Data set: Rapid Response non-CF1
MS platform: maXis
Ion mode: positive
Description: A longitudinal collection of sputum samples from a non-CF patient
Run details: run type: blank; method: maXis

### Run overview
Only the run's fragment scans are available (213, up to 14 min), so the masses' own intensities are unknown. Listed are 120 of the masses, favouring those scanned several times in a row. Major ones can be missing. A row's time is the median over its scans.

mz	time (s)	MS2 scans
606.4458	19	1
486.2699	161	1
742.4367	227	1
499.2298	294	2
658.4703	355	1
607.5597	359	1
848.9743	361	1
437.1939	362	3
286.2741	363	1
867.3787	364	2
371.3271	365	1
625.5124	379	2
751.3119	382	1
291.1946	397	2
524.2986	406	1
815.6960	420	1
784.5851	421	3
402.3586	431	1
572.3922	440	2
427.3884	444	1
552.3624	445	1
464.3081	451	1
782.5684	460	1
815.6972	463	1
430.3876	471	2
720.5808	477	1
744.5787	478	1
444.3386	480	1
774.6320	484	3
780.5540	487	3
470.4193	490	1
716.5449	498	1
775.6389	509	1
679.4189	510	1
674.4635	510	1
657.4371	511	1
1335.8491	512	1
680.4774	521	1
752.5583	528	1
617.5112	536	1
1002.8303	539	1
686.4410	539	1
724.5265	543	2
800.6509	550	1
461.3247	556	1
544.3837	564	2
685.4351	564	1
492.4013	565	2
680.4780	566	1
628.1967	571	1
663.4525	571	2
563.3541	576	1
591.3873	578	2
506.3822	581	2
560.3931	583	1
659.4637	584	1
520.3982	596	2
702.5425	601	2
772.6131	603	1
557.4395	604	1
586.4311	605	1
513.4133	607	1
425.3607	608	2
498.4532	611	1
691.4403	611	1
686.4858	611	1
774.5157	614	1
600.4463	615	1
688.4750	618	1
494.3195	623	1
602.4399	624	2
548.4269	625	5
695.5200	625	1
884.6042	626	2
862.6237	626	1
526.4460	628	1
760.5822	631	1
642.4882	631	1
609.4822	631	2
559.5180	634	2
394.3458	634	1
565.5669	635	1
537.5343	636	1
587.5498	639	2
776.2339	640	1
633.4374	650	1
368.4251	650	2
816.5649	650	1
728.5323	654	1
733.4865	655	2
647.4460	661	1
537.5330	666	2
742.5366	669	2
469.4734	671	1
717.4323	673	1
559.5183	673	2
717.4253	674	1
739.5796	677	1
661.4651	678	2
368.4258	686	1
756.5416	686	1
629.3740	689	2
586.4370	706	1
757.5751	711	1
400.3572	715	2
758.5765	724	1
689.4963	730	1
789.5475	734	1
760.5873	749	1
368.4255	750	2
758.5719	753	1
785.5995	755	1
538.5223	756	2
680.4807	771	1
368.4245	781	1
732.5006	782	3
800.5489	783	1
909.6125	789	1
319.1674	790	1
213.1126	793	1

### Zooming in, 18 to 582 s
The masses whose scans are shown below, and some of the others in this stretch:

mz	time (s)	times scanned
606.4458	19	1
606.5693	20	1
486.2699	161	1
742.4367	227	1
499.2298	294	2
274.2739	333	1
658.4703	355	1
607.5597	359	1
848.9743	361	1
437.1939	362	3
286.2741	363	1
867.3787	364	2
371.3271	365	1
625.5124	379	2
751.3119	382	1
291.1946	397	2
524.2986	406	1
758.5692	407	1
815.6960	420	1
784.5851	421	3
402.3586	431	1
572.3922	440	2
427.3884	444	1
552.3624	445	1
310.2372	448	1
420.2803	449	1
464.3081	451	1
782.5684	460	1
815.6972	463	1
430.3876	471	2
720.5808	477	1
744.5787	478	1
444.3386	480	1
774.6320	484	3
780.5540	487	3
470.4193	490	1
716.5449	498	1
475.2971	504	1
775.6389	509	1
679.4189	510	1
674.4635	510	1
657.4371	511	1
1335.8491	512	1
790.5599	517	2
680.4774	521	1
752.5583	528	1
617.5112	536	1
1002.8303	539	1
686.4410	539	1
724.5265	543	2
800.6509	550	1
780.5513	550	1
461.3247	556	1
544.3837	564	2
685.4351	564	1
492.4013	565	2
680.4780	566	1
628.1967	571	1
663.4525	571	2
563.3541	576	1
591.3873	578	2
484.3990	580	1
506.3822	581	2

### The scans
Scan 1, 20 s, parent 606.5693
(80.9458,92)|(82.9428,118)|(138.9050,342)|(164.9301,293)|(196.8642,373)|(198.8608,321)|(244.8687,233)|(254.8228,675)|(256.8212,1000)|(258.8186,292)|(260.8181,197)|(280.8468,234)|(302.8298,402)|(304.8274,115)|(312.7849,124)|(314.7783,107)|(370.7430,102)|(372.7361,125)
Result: Likely inorganic or metal-containing ion. Estimated probability 0.65.

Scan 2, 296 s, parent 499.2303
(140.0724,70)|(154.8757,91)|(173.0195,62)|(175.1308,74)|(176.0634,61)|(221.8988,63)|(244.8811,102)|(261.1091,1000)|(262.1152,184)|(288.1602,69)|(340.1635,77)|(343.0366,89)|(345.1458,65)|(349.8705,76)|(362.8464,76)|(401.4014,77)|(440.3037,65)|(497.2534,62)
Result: Best ion formula, uncertain: C26H36NaO8+. Estimated probability 0.62.
Fragment ions: 261.1091: C13H18NaO4+

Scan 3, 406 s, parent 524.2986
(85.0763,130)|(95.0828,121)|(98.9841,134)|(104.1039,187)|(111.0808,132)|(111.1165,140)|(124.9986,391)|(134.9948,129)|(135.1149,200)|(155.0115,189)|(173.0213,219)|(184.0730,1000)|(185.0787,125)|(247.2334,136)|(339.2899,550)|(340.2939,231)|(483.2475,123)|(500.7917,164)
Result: Best ion formula, uncertain: C24H47NO9P+.

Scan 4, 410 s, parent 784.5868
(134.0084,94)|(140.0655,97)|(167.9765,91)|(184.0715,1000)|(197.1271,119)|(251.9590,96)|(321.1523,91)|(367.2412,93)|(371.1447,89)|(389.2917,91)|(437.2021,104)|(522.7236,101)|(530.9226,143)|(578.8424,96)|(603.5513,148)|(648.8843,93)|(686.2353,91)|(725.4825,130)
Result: Best ion formula, uncertain: C44H83NO8P+.

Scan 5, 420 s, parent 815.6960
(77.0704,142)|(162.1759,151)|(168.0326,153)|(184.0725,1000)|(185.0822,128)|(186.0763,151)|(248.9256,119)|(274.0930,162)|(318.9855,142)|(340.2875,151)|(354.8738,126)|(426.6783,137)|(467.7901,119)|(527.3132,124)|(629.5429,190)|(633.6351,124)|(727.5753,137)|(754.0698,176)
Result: Likely the lipid SM 42:1;O2 (C47H95N2O6P, [M+H]+).

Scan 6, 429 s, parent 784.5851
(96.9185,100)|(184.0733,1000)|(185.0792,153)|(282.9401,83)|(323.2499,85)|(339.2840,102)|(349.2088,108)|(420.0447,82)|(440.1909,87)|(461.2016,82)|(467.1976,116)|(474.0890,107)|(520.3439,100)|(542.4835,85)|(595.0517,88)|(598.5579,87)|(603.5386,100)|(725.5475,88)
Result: Likely the lipid PC 36:3 (C44H82NO8P, [M+H]+). Estimated probability 0.75.
Fragment ions: 184.0733: C5H15NO4P+; 598.5579: C40H72NO2+ (C4H11O6P lost); 725.5475: C42H78O7P+ (C2H5NO lost)

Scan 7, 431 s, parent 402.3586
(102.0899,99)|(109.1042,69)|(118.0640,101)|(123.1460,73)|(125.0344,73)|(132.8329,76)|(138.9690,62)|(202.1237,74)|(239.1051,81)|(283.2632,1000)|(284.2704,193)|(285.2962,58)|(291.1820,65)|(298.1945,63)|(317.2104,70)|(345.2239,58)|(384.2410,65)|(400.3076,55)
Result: Best ion formula, uncertain: C23H48NO4+. Estimated probability 0.60.
Fragment ions: 118.0640: C8H8N+; 283.2632: C18H35O2+ (C5H13NO2 lost)

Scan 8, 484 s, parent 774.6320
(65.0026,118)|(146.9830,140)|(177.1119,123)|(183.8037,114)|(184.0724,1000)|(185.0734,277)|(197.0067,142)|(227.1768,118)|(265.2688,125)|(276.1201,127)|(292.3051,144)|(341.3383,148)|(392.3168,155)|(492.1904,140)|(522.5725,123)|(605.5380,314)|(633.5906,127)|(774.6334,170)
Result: Tentatively the lipid PC O-36:1 (C44H88NO7P, [M+H]+). This scan alone may not settle the call. Estimated probability 0.59.
Fragment ions: 65.0026: C4HO+; 146.9830: C4H4O4P+; 184.0724: C5H15NO4P+; 276.1201: C8H23NO7P+; 392.3168: C24H42NO3+; 605.5380: C38H71NO4+•; 633.5906: C38H82O4P+ (C6H7NO3 lost); 774.6334: C44H89NO7P+ (precursor)

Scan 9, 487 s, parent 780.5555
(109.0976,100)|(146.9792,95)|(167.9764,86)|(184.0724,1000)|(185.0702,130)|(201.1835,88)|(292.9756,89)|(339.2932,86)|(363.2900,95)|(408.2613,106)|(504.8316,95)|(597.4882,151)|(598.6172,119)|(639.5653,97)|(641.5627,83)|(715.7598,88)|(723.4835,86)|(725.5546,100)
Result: Tentatively the lipid PC 36:4;O (C44H80NO9P, [M+H-H2O]+). Estimated probability 0.65.
Fragment ions: 184.0724: C5H15NO4P+; 201.1835: C12H25O2+; 363.2900: C23H39O3+

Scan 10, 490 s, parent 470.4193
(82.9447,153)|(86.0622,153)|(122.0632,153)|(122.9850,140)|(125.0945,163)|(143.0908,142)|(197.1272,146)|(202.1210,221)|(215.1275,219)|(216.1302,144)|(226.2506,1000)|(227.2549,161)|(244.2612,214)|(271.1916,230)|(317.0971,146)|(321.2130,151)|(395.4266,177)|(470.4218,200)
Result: Best ion formula, uncertain: C28H56NO4+. Some main peaks are unassigned, so the spectrum may be mixed.

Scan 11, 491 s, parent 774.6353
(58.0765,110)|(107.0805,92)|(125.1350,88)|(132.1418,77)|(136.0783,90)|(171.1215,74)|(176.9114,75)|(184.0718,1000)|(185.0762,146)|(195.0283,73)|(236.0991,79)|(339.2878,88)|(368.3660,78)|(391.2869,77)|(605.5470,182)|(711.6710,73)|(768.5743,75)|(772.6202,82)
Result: Best ion formula, uncertain: C44H89NO7P+. Estimated probability 0.65.
Fragment ions: 339.2878: C21H39O3+; 605.5470: C39H73O4+

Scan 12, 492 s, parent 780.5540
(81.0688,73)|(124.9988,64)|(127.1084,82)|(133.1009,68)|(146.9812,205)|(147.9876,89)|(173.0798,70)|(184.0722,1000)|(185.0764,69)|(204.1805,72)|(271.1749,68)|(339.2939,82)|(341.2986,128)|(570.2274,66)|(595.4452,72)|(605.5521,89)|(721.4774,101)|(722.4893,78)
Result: Likely the lipid PC 36:5 (C44H78NO8P, [M+H]+). Estimated probability 0.84.
Fragment ions: 81.0688: C6H9+; 124.9988: C2H6O4P+; 133.1009: C10H13+; 173.0798: C8H13O4+; 184.0722: C5H15NO4P+; 595.4452: C35H64O5P+ (C9H15NO3 lost); 721.4774: C41H70O8P+ (C3H9N lost)

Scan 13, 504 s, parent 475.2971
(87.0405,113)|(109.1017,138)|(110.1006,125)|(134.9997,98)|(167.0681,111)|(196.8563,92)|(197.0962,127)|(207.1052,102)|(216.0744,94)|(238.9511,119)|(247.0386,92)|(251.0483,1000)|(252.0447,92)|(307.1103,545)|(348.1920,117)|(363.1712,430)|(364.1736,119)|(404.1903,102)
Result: Best ion formula, uncertain: C28H44O4P+.

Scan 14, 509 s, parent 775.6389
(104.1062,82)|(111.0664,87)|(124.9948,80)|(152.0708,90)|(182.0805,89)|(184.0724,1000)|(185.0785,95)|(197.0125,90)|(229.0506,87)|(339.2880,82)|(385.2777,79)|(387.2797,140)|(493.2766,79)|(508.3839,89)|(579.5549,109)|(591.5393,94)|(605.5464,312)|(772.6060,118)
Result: Likely formula C43H84NO7P ([M+NH4]+, ion C43H88N2O7P+). Estimated probability 0.75.
Fragment ions: 104.1062: C5H14NO+; 152.0708: C8H10NO2+; 182.0805: C9H12NO3+; 184.0724: C5H15NO4P+; 339.2880: C21H39O3+

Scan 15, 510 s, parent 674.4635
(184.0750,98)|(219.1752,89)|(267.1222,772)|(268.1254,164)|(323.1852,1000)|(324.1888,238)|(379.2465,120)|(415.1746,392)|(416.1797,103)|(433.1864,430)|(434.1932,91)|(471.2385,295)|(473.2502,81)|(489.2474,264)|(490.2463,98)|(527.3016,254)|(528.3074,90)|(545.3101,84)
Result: Likely CC(C)(C)c1cc(CCC(=O)OCC(CO)(CO)COC(=O)CCc2cc(C(C)(C)C)c(O)c(C(C)(C)C)c2)cc(C(C)(C)C)c1O (C39H60O8, [M+NH4]+). Estimated probability 0.77.
Fragment ions: 184.0750: C12H10NO+; 219.1752: C15H23O+; 267.1222: C14H19O5+; 323.1852: C18H27O5+; 379.2465: C22H35O5+; 433.1864: C23H29O8+; 473.2502: C27H37O7+; 489.2474: C27H37O8+ (C12H27N lost); 545.3101: C31H45O8+ (C8H19N lost)
Structure candidates for C39H60O8 [M+NH4]+, most likely first: CC(C)(C)c1cc(CCC(=O)OCC(CO)(CO)COC(=O)CCc2cc(C(C)(C)C)c(O)c(C(C)(C)C)c2)cc(C(C)(C)C)c1O 0.77; none of these 0.23

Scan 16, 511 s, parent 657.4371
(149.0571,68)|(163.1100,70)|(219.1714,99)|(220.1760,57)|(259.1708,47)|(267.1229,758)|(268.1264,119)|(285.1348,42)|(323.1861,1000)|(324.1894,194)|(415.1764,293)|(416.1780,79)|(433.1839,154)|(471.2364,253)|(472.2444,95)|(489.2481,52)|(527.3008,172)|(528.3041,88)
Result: Comes out with scan 15, and together they fit one molecule, C39H60O8, as [M+NH4]+ there and [M+H]+ here. Tentatively CC(C)(C)c1cc(CCC(=O)OCC(CO)(CO)COC(=O)CCc2cc(C(C)(C)C)c(O)c(C(C)(C)C)c2)cc(C(C)(C)C)c1O (C39H60O8, [M+H]+). Estimated probability 0.64. Likely class: Benzene and substituted derivatives.
Fragment ions: 267.1229: C14H19O5+; 323.1861: C18H27O5+; 415.1764: C23H27O7+; 433.1839: C23H29O8+; 471.2364: C27H35O7+ (C12H26O lost); 489.2481: C27H37O8+ (C12H24 lost); 527.3008: C31H43O7+ (C8H18O lost)
Structure candidates for C39H60O8 [M+H]+, most likely first: CC(C)(C)c1cc(CCC(=O)OCC(CO)(CO)COC(=O)CCc2cc(C(C)(C)C)c(O)c(C(C)(C)C)c2)cc(C(C)(C)C)c1O 0.64; CC(C)(C)c1cc(CCC(=O)OCC(C)(COC(=O)CCc2cc(C(C)(C)C)c(O)c(C(C)(C)C)c2)C(O)O)cc(C(C)(C)C)c1O 0.07; none of these 0.29

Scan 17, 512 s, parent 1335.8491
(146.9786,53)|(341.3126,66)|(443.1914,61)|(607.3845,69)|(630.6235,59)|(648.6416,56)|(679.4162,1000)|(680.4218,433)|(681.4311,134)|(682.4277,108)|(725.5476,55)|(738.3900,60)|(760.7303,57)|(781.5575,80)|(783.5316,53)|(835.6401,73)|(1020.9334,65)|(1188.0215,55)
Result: Appears at about the same time as scan 15, and together they fit one molecule, C39H60O8, as [M+NH4]+ there and [2M+Na]+ here. So this ion is probably C78H120NaO16+.

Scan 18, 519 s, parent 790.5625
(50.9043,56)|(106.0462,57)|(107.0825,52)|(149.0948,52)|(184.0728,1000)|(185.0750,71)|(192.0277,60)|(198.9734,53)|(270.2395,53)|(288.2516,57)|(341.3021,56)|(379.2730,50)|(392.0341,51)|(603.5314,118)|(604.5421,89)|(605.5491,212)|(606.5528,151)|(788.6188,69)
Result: Best ion formula, uncertain: C42H81NO10P+. Estimated probability 0.58. Likely class: Glycerophospholipids.
Fragment ions: 184.0728: C5H15NO4P+; 192.0277: C9H6NO4+; 288.2516: C16H34NO3+; 603.5314: C39H71O4+ (C3H10NO6P lost); 604.5421: C35H75NO4P+ (C7H6O6 lost); 605.5491: C39H73O4+ (C3H8NO6P lost)

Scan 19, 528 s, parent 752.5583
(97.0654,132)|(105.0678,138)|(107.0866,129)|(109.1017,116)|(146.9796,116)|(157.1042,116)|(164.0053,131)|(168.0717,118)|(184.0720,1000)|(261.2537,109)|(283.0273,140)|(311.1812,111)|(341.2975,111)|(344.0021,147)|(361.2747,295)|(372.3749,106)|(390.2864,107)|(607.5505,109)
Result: Best ion formula, uncertain: C43H79NO7P+.
Fragment ions: 97.0654: C6H9O+; 109.1017: C8H13+; 184.0720: C5H15NO4P+; 361.2747: C23H37O3+

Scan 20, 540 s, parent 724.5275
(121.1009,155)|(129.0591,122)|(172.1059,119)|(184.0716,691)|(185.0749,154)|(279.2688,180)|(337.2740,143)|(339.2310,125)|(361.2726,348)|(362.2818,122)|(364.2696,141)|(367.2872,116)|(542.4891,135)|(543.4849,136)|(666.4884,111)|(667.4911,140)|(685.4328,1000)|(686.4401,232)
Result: Best ion formula, uncertain: C41H75NO7P+.

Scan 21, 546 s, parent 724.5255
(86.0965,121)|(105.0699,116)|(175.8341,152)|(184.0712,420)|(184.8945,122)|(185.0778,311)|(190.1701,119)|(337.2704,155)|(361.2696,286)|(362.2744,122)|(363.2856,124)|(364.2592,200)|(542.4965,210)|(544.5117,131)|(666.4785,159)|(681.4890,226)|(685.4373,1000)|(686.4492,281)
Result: Best ion formula, uncertain: C41H75NO7P+. Some main peaks are unassigned, so the spectrum may be mixed.

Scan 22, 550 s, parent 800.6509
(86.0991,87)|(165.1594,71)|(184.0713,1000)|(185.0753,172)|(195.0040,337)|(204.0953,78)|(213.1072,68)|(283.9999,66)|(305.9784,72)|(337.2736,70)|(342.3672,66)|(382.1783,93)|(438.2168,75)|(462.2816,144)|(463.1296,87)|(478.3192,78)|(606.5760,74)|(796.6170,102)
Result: Best ion formula, uncertain: C46H91NO7P+.

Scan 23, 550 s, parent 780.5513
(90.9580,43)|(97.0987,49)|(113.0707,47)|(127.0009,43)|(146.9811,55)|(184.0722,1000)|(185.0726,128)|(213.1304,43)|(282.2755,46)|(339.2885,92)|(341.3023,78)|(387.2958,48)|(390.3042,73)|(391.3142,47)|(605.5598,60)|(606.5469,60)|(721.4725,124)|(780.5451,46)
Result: Likely the lipid PC 36:5 (C44H78NO8P, [M+H]+). Estimated probability 0.84.
Fragment ions: 90.9580: CO3P+; 184.0722: C5H15NO4P+; 339.2885: C21H39O3+; 606.5469: C38H72NO4+ (C6H7O4P lost); 780.5451: C44H79NO8P+ (precursor)

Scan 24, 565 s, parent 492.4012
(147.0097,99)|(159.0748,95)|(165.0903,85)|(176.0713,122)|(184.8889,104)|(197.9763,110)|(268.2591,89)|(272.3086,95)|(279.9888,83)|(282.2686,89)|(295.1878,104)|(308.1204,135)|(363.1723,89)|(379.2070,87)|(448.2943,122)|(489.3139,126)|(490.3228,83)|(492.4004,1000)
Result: Best ion formula, uncertain: C28H55NNaO4+. This ion alone may not settle the call.

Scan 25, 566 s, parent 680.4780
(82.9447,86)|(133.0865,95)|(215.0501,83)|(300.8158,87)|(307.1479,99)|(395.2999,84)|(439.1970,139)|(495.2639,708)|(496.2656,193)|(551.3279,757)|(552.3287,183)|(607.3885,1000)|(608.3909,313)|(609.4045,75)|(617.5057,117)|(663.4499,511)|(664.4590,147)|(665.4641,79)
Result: Best ion formula, uncertain: C42H67NO4P+. This ion alone may not settle the call. Estimated probability 0.71.
Fragment ions: 307.1479: C24H19+; 495.2639: C30H40O4P+ (C12H27N lost); 551.3279: C34H48O4P+ (C8H19N lost); 607.3885: C38H56O4P+ (C4H11N lost); 609.4045: C38H58O4P+ (C4H9N lost); 663.4499: C42H64O4P+ (NH3 lost); 664.4590: C42H65O4P+•

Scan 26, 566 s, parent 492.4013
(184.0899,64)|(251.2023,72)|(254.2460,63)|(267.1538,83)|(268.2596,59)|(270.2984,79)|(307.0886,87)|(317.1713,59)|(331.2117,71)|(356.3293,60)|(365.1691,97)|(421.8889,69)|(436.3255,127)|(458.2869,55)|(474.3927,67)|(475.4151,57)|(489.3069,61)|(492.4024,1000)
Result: Best ion formula, uncertain: C28H55NNaO4+. This ion alone may not settle the call.

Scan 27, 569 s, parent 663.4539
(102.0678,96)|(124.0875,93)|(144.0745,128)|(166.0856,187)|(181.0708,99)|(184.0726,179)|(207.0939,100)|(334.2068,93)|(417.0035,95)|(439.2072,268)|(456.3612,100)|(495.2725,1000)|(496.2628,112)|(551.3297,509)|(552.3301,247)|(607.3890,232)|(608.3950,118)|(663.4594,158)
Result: Likely formula C42H63O4P ([M+H]+, ion C42H64O4P+). Some main peaks are unassigned, so the spectrum may be mixed.

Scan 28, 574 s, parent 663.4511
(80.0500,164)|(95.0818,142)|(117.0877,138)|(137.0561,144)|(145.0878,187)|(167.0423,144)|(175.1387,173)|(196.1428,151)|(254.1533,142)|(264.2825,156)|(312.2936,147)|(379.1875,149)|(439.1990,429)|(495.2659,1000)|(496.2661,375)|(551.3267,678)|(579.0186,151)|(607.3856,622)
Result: Tentatively Tris(2,4-di-tert-butylphenyl)phosphate, CC(C)(C)c1ccc(OP(=O)(Oc2ccc(C(C)(C)C)cc2C(C)(C)C)Oc2ccc(C(C)(C)C)cc2C(C)(C)C)c(C(C)(C)C)c1 or a related isomer (C42H63O4P, [M+H]+).

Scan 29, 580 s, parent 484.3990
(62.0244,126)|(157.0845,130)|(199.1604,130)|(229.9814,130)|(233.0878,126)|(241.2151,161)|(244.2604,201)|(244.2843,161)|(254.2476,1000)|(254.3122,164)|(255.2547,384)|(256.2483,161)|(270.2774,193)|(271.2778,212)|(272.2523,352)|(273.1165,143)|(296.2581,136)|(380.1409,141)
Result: Best ion formula, uncertain: C28H54NO5+.

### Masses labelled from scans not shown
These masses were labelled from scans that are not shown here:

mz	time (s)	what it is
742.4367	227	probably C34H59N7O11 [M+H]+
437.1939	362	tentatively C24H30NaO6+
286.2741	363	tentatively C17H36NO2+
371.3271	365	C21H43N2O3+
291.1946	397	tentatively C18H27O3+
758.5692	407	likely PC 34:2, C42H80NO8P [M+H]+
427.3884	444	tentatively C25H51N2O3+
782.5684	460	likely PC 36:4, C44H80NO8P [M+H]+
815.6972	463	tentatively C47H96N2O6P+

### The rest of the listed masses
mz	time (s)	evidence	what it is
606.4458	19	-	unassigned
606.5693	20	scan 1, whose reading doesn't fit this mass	unassigned
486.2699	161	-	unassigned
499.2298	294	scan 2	tentatively C26H36NaO8+
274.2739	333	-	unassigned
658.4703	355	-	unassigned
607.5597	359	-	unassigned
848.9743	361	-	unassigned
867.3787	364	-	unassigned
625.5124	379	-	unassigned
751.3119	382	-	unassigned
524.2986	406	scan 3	tentatively C24H47NO9P+
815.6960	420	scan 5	likely SM 42:1;O2, C47H95N2O6P [M+H]+
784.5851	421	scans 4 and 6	likely PC 36:3, C44H82NO8P [M+H]+
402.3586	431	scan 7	tentatively C23H48NO4+
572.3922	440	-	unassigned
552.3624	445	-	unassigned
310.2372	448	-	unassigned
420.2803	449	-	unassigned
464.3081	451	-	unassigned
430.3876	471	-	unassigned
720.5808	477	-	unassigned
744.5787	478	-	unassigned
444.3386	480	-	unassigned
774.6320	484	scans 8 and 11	tentatively PC O-36:1, C44H88NO7P [M+H]+
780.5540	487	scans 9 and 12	likely PC 36:5, C44H78NO8P [M+H]+
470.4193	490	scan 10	tentatively C28H56NO4+ (the spectrum may be mixed)
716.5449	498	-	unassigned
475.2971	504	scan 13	tentatively C28H44O4P+
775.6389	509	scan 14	probably C43H84NO7P [M+NH4]+
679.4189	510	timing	probably [M+Na]+ of the molecule that gives 674.4635 (C39H60O8), usually a lab contaminant
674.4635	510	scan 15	likely CC(C)(C)c1cc(CCC(=O)OCC(CO)(CO)COC(=O)CCc2cc(C(C)(C)C)c(O)c(C(C)(C)C)c2)cc(C(C)(C)C)c1O, C39H60O8 [M+NH4]+, usually a lab contaminant
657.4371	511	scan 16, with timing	probably [M+H]+ of the molecule that gives 674.4635 (C39H60O8), usually a lab contaminant
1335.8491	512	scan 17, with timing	probably [2M+Na]+ of the molecule that gives 674.4635 (C39H60O8), usually a lab contaminant
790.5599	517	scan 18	tentatively C42H81NO10P+
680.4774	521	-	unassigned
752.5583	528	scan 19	tentatively C43H79NO7P+
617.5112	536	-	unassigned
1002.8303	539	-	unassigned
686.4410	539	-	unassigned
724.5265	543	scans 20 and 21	tentatively C41H75NO7P+
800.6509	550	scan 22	tentatively C46H91NO7P+
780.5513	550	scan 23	likely PC 36:5, C44H78NO8P [M+H]+
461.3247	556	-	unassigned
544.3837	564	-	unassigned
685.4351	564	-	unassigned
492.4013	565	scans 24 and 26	tentatively C28H55NNaO4+
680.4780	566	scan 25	tentatively C42H67NO4P+
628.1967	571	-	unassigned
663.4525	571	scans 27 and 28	tentatively Tris(2,4-di-tert-butylphenyl)phosphate or an isomer, C42H63O4P [M+H]+, usually a lab contaminant
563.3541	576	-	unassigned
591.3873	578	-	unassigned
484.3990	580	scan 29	tentatively C28H54NO5+
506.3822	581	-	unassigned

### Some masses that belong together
- At 510 s, 4 masses probably come from one molecule, likely CC(C)(C)c1cc(CCC(=O)OCC(CO)(CO)COC(=O)CCc2cc(C(C)(C)C)c(O)c(C(C)(C)C)c2)cc(C(C)(C)C)c1O (C39H60O8), usually a lab contaminant: 674.4635 [M+NH4]+, 657.4371 [M+H]+, 679.4189 [M+Na]+ and 1335.8491 [2M+Na]+.